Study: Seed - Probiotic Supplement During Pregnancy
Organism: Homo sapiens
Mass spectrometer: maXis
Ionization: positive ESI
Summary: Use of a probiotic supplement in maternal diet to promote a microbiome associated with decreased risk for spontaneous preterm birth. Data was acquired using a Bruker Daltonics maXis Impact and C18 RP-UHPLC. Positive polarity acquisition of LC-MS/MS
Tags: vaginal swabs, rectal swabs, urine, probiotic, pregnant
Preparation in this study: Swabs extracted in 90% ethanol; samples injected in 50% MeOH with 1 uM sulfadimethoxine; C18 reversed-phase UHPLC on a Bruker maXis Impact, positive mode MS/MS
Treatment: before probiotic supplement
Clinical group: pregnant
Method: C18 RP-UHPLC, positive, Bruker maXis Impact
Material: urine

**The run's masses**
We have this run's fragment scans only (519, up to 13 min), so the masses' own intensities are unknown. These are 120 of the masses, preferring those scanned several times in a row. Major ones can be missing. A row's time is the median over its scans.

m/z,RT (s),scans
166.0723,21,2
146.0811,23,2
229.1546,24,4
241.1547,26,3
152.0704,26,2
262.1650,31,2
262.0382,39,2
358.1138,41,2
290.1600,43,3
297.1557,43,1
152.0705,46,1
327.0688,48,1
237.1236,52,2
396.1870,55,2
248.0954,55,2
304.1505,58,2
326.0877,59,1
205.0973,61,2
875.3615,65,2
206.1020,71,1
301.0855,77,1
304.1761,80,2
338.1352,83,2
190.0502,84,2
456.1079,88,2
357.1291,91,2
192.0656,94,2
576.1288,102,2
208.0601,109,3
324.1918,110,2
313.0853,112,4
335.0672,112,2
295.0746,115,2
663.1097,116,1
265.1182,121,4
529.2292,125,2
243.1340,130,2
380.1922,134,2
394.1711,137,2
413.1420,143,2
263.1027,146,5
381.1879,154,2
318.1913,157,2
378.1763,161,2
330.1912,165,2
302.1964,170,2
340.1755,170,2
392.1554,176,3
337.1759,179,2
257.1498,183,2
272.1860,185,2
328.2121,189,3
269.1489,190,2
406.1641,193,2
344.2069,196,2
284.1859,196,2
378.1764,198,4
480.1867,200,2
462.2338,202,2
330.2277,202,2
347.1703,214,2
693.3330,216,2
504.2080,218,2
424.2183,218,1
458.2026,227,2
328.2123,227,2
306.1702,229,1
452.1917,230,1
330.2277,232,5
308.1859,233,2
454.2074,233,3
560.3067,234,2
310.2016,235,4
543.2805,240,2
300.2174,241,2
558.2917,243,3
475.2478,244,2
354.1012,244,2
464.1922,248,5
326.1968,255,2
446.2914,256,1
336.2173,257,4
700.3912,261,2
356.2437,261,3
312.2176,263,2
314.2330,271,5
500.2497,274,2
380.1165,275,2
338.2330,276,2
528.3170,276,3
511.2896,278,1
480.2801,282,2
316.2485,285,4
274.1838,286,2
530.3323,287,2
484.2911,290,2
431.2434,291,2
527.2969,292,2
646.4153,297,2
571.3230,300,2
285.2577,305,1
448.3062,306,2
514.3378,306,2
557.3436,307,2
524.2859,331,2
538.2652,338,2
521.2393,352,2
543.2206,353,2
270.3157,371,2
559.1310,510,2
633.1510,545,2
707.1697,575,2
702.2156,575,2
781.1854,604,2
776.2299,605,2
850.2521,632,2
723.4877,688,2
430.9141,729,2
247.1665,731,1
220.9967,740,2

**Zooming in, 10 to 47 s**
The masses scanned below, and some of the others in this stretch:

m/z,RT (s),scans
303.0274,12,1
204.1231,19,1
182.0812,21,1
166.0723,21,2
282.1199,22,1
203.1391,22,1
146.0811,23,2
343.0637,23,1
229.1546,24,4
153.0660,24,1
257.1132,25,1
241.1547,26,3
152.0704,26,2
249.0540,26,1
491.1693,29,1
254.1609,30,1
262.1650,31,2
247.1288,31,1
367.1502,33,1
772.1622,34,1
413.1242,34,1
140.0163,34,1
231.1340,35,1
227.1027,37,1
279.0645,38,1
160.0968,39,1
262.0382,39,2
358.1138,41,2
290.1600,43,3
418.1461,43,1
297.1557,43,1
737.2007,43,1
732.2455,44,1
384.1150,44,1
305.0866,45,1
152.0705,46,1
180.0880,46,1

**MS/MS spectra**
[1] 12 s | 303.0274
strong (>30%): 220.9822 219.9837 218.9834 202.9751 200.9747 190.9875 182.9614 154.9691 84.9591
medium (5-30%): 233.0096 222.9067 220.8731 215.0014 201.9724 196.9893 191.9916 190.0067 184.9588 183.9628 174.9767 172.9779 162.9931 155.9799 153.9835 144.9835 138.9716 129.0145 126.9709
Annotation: Likely inorganic or metal-containing ion. (p = 0.80)

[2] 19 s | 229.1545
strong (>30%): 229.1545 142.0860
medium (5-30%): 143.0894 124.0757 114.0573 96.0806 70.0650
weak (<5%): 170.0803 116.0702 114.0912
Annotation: Tentatively Tmap, CC(C(=O)N1CCCC1C(=O)[O-])[N+](C)(C)C (C11H21N2O3, [M]+). (p = 0.68).
Possible structures (probability):
Tmap, CC(C(=O)N1CCCC1C(=O)[O-])[N+](C)(C)C as [M]+ 68%
C[N+](C)(C)CCC(=O)N1CCCC1C(=O)O as [M]+ (in silico) 3%
none of these 29%
Peaks:
m/z 70.0650 C4H8N+
m/z 96.0806 C6H10N+
m/z 114.0912 C6H12NO+
m/z 124.0757 C7H10NO+
m/z 142.0860 C7H12NO2+
m/z 229.1545 precursor

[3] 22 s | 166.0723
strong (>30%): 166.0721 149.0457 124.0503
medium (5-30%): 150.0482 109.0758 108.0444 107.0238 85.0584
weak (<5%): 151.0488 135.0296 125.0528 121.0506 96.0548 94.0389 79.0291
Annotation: Formula C6H7N5O, ion [M+H]+. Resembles 7-MeG (Cn1cnc2[nH]c(=N)nc(O)c21) but not peak for peak; possibly an isomer.
Peaks:
m/z 79.0291 C4H3N2+
m/z 94.0389 C4H4N3+
m/z 96.0548 C4H6N3+
m/z 107.0238 C5H3N2O+
m/z 121.0506 C5H5N4+
m/z 124.0503 C5H6N3O+
m/z 149.0457 C6H5N4O+
m/z 166.0721 precursor

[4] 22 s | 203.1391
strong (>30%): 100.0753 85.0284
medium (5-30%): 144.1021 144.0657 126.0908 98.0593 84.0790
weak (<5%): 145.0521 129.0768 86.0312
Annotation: Ion formula probably C9H19N2O3+. (p = 0.54).
Peaks:
m/z 85.0284 C4H5O2+
m/z 98.0593 C5H8NO+
m/z 100.0753 C5H10NO+
m/z 126.0908 C7H12NO+
m/z 144.0657 C6H10NO3+
m/z 144.1021 C7H14NO2+

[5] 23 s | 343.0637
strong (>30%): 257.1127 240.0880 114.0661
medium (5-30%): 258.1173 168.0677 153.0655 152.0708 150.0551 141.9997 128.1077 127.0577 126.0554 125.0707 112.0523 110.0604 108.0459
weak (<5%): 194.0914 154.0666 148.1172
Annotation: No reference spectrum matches. No confident formula. Fragments with one fitting formula: 153.0655 C7H9N2O2+, 152.0708 C8H10NO2+, 125.0707 C6H9N2O+, 114.0661 C4H8N3O+, 110.0604 C6H8NO+.

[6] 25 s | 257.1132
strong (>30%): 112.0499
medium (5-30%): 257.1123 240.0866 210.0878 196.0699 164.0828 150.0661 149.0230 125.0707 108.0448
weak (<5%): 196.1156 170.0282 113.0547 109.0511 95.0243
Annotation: Composition C11H17N2O5+; not identified further. A better scan would help confirm this.

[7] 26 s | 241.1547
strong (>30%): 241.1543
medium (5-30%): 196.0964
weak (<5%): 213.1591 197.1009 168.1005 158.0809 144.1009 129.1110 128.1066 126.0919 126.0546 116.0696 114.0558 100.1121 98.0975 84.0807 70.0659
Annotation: Composition C12H21N2O3+; not identified further. (p = 0.95).
Peaks:
m/z 70.0659 C4H8N+
m/z 84.0807 C5H10N+
m/z 100.1121 C6H14N+
m/z 116.0696 C5H10NO2+
m/z 126.0546 C6H8NO2+
m/z 126.0919 C7H12NO+
m/z 128.1066 C7H14NO+
m/z 144.1009 C7H14NO2+
m/z 158.0809 C7H12NO3+
m/z 196.0964 C10H14NO3+
m/z 213.1591 C11H21N2O2+
m/z 241.1543 precursor

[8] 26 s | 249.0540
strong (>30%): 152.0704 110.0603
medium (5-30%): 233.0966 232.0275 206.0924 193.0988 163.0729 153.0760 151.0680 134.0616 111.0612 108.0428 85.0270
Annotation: Tentatively Paracetamol sulfate, CC(=O)Nc1ccc(OS(=O)(=O)O)cc1 or a related isomer (C8H9NO5S, [M+NH4]+). Another ion of the same compound would help confirm this. (p = 0.51).
Peaks:
m/z 110.0603 C6H8NO+
m/z 152.0704 C8H10NO2+
m/z 232.0275 C8H10NO5S+

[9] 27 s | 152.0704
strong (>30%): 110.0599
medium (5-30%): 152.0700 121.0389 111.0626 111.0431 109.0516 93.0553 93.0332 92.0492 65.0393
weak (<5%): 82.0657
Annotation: Composition C8H10NO2+; not identified further. (p = 1.00).
Peaks:
m/z 65.0393 C5H5+
m/z 82.0657 C5H8N+
m/z 92.0492 C6H6N+
m/z 93.0332 C6H5O+
m/z 110.0599 C6H8NO+
m/z 111.0431 C6H7O2+
m/z 152.0700 precursor

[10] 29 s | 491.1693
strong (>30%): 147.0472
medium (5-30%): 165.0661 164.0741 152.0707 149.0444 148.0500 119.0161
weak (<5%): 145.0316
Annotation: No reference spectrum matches. No confident formula. Fragments with one fitting formula: 152.0707 C8H10NO2+, 149.0444 C5H9O5+.

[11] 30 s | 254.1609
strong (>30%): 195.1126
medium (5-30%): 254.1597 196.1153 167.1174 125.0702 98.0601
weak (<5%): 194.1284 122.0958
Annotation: Tentatively Verpacamide A, NC(N)=NCCCC1NC(=O)C2CCCN2C1=O or a related isomer (C11H19N5O2, [M+H]+). (p = 0.68). Class: Carboxylic acids and derivatives.
Peaks:
m/z 98.0601 C5H8NO+
m/z 122.0958 C8H12N+
m/z 125.0702 C6H9N2O+
m/z 167.1174 C9H15N2O+
m/z 194.1284 C10H16N3O+
m/z 195.1126 C10H15N2O2+
m/z 254.1597 precursor

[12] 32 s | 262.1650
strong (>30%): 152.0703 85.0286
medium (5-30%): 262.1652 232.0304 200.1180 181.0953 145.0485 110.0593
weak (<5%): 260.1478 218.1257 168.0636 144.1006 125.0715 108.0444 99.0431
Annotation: Level 3: CAR 5:0;O | C12H23NO5 | [M+H]+.
Peaks:
m/z 85.0286 C4H5O2+
m/z 110.0593 C6H8NO+
m/z 145.0485 C6H9O4+
m/z 262.1652 precursor

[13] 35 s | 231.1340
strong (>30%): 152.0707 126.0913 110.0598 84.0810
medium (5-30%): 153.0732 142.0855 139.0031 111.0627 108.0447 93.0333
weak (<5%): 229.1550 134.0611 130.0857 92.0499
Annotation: Tentatively N,N'-Diacetyl-lysine, CC(=O)NCCCCC(NC(C)=O)C(=O)O (C10H18N2O4, [M+H]+). (p = 0.67).
Possible structures for C10H18N2O4 [M+H]+ (probability):
N,N'-Diacetyl-lysine, CC(=O)NCCCCC(NC(C)=O)C(=O)O 67%
none of these 33%
Peaks:
m/z 84.0810 C5H10N+
m/z 92.0499 C6H6N+
m/z 93.0333 C6H5O+
m/z 108.0447 C6H6NO+
m/z 110.0598 C6H8NO+
m/z 126.0913 C7H12NO+
m/z 142.0855 C7H12NO2+
m/z 152.0707 C8H10NO2+

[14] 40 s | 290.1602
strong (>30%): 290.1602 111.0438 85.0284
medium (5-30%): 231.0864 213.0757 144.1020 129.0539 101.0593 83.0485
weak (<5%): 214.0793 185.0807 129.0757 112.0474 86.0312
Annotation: C13H23NO6, seen as [M+H]+: CAR 6:1;O2. Only the carbons, unsaturation and extra oxygens of the chain are known.
Peaks:
m/z 83.0485 C5H7O+
m/z 85.0284 C4H5O2+
m/z 101.0593 C5H9O2+
m/z 111.0438 C6H7O2+
m/z 129.0539 C6H9O3+
m/z 144.1020 C7H14NO2+
m/z 213.0757 C10H13O5+
m/z 231.0864 C10H15O6+
m/z 290.1602 precursor

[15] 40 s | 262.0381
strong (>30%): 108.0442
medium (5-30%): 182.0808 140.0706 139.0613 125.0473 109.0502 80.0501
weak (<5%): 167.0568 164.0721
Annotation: C9H12NO6S+; most likely C9H11NO6S as [M+H]+. No structure assigned. (p = 0.94). Class: Organic sulfuric acids and derivatives.
Peaks:
m/z 80.0501 C5H6N+
m/z 108.0442 C6H6NO+
m/z 140.0706 C7H10NO2+
m/z 182.0808 C9H12NO3+

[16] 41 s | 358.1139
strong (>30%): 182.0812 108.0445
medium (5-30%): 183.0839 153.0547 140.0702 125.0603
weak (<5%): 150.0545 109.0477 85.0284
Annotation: Tentatively COc1cc(NC(C)=O)ccc1OC1OC(C(=O)O)C(O)C(O)C1O or a related isomer (C15H19NO9, [M+H]+). (p = 0.66).
Peaks:
m/z 85.0284 C4H5O2+
m/z 108.0445 C6H6NO+
m/z 125.0603 C7H9O2+
m/z 140.0702 C7H10NO2+
m/z 150.0545 C8H8NO2+
m/z 153.0547 C8H9O3+
m/z 182.0812 C9H12NO3+

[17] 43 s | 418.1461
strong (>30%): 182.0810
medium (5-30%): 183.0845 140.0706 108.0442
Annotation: Ion formula probably C16H24N3O10+. (p = 0.56).
Peaks:
m/z 108.0442 C6H6NO+
m/z 140.0706 C7H10NO2+
m/z 182.0810 C9H12NO3+

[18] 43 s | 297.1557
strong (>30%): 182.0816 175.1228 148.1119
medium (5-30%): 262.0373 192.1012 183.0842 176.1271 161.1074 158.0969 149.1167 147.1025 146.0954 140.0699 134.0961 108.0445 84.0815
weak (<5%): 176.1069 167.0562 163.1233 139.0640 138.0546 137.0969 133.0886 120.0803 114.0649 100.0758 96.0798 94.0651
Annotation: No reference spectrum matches. No confident formula. Fragments with one fitting formula: 161.1074 C10H13N2+, 148.1119 C10H14N+, 140.0699 C7H10NO2+, 134.0961 C9H12N+, 108.0445 C6H6NO+.

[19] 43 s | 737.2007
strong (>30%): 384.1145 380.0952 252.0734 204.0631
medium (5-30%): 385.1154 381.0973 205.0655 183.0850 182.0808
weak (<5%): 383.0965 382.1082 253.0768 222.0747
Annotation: Elutes with scan 16, and the two masses fit one molecule, C15H19NO9, as [M+H]+ there and [2M+Na]+ here. Tentatively COc1cc(NC(C)=O)ccc1OC1OC(C(=O)O)C(O)C(O)C1O or a related isomer (C15H19NO9, [2M+Na]+). Another ion of the same compound would help confirm this. (p = 0.61).
Peaks:
m/z 182.0808 C9H12NO3+
m/z 204.0631 C9H11NNaO3+
m/z 252.0734 C11H12N2O5+•
m/z 380.0952 C15H19NNaO9+

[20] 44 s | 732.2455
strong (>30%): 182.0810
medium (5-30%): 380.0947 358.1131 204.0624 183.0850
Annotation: Elutes with scan 16, and the two masses fit one molecule, C15H19NO9, as [M+H]+ there and [2M+NH4]+ here. Tentatively COc1cc(NC(C)=O)ccc1OC1OC(C(=O)O)C(O)C(O)C1O or a related isomer (C15H19NO9, [2M+NH4]+). (p = 0.59). Class: Organooxygen compounds. Another ion of the same compound would help confirm this.
Peaks:
m/z 182.0810 C9H12NO3+
m/z 358.1131 C15H20NO9+

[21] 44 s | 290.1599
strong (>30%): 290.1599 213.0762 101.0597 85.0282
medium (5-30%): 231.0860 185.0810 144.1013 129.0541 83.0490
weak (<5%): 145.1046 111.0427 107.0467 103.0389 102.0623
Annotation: acylcarnitine; CAR 6:1;O2; C13H23NO6; [M+H]+.
Peaks:
m/z 83.0490 C5H7O+
m/z 85.0282 C4H5O2+
m/z 101.0597 C5H9O2+
m/z 103.0389 C4H7O3+
m/z 129.0541 C6H9O3+
m/z 144.1013 C7H14NO2+
m/z 185.0810 C9H13O4+
m/z 213.0762 C10H13O5+
m/z 231.0860 C10H15O6+
m/z 290.1599 precursor

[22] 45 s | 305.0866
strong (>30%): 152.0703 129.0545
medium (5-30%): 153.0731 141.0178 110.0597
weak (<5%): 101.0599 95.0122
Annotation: Composition C12H17O9+; not identified further. Another ion of the same compound would help confirm this. Much of the strong signal is not assigned to this ion.

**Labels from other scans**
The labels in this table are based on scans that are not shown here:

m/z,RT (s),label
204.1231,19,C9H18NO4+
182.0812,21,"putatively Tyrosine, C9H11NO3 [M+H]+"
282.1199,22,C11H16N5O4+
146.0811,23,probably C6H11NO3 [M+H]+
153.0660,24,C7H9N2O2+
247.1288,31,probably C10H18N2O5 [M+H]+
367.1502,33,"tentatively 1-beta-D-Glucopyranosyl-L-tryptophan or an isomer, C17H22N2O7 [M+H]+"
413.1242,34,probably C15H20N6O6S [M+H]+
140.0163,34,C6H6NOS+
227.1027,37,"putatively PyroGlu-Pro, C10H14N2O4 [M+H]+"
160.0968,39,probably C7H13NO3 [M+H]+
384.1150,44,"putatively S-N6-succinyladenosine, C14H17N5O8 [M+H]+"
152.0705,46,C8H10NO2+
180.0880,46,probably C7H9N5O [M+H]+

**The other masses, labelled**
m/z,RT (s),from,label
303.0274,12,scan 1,probably an inorganic or metal-containing ion
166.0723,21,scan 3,"tentatively 7-MeG or an isomer, C6H7N5O [M+H]+"
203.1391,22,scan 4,tentatively C9H19N2O3+
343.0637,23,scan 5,unlabelled
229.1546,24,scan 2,"tentatively Tmap, C11H21N2O3 [M]+"
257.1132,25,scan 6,probably C11H17N2O5+
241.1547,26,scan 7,C12H21N2O3+
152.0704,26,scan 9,C8H10NO2+
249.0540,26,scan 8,"tentatively Paracetamol sulfate or an isomer, C8H9NO5S [M+NH4]+"
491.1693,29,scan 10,unlabelled
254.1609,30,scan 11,"tentatively Verpacamide A or an isomer, C11H19N5O2 [M+H]+"
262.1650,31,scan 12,"CAR 5:0;O, C12H23NO5 [M+H]+"
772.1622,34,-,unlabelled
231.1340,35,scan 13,"tentatively N,N'-Diacetyl-lysine, C10H18N2O4 [M+H]+"
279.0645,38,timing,probably [M+NH4]+ of the molecule that gives 262.0382 (C9H11NO6S)
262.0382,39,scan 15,probably C9H11NO6S [M+H]+
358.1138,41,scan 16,"tentatively COc1cc(NC(C)=O)ccc1OC1OC(C(=O)O)C(O)C(O)C1O or an isomer, C15H19NO9 [M+H]+"
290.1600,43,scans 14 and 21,"putatively CAR 6:1;O2, C13H23NO6 [M+H]+"
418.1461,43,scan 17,tentatively C16H24N3O10+
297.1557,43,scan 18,unlabelled
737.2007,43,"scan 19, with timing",probably [2M+Na]+ of the molecule that gives 358.1138 (tentatively COc1cc(NC(C)=O)ccc1OC1OC(C(=O)O)C(O)C(O)C1O or an isomer)
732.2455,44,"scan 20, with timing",probably [2M+NH4]+ of the molecule that gives 358.1138 (tentatively COc1cc(NC(C)=O)ccc1OC1OC(C(=O)O)C(O)C(O)C1O or an isomer)
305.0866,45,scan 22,probably C12H17O9+ (the spectrum may be mixed)

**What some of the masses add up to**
- At 39 s, 2 masses probably come from one molecule, C9H11NO6S: 262.0382 [M+H]+ and 279.0645 [M+NH4]+.
- At 41 s, 3 masses probably come from one molecule, tentatively COc1cc(NC(C)=O)ccc1OC1OC(C(=O)O)C(O)C(O)C1O or an isomer (C15H19NO9): 358.1138 [M+H]+, 737.2007 [2M+Na]+ and 732.2455 [2M+NH4]+.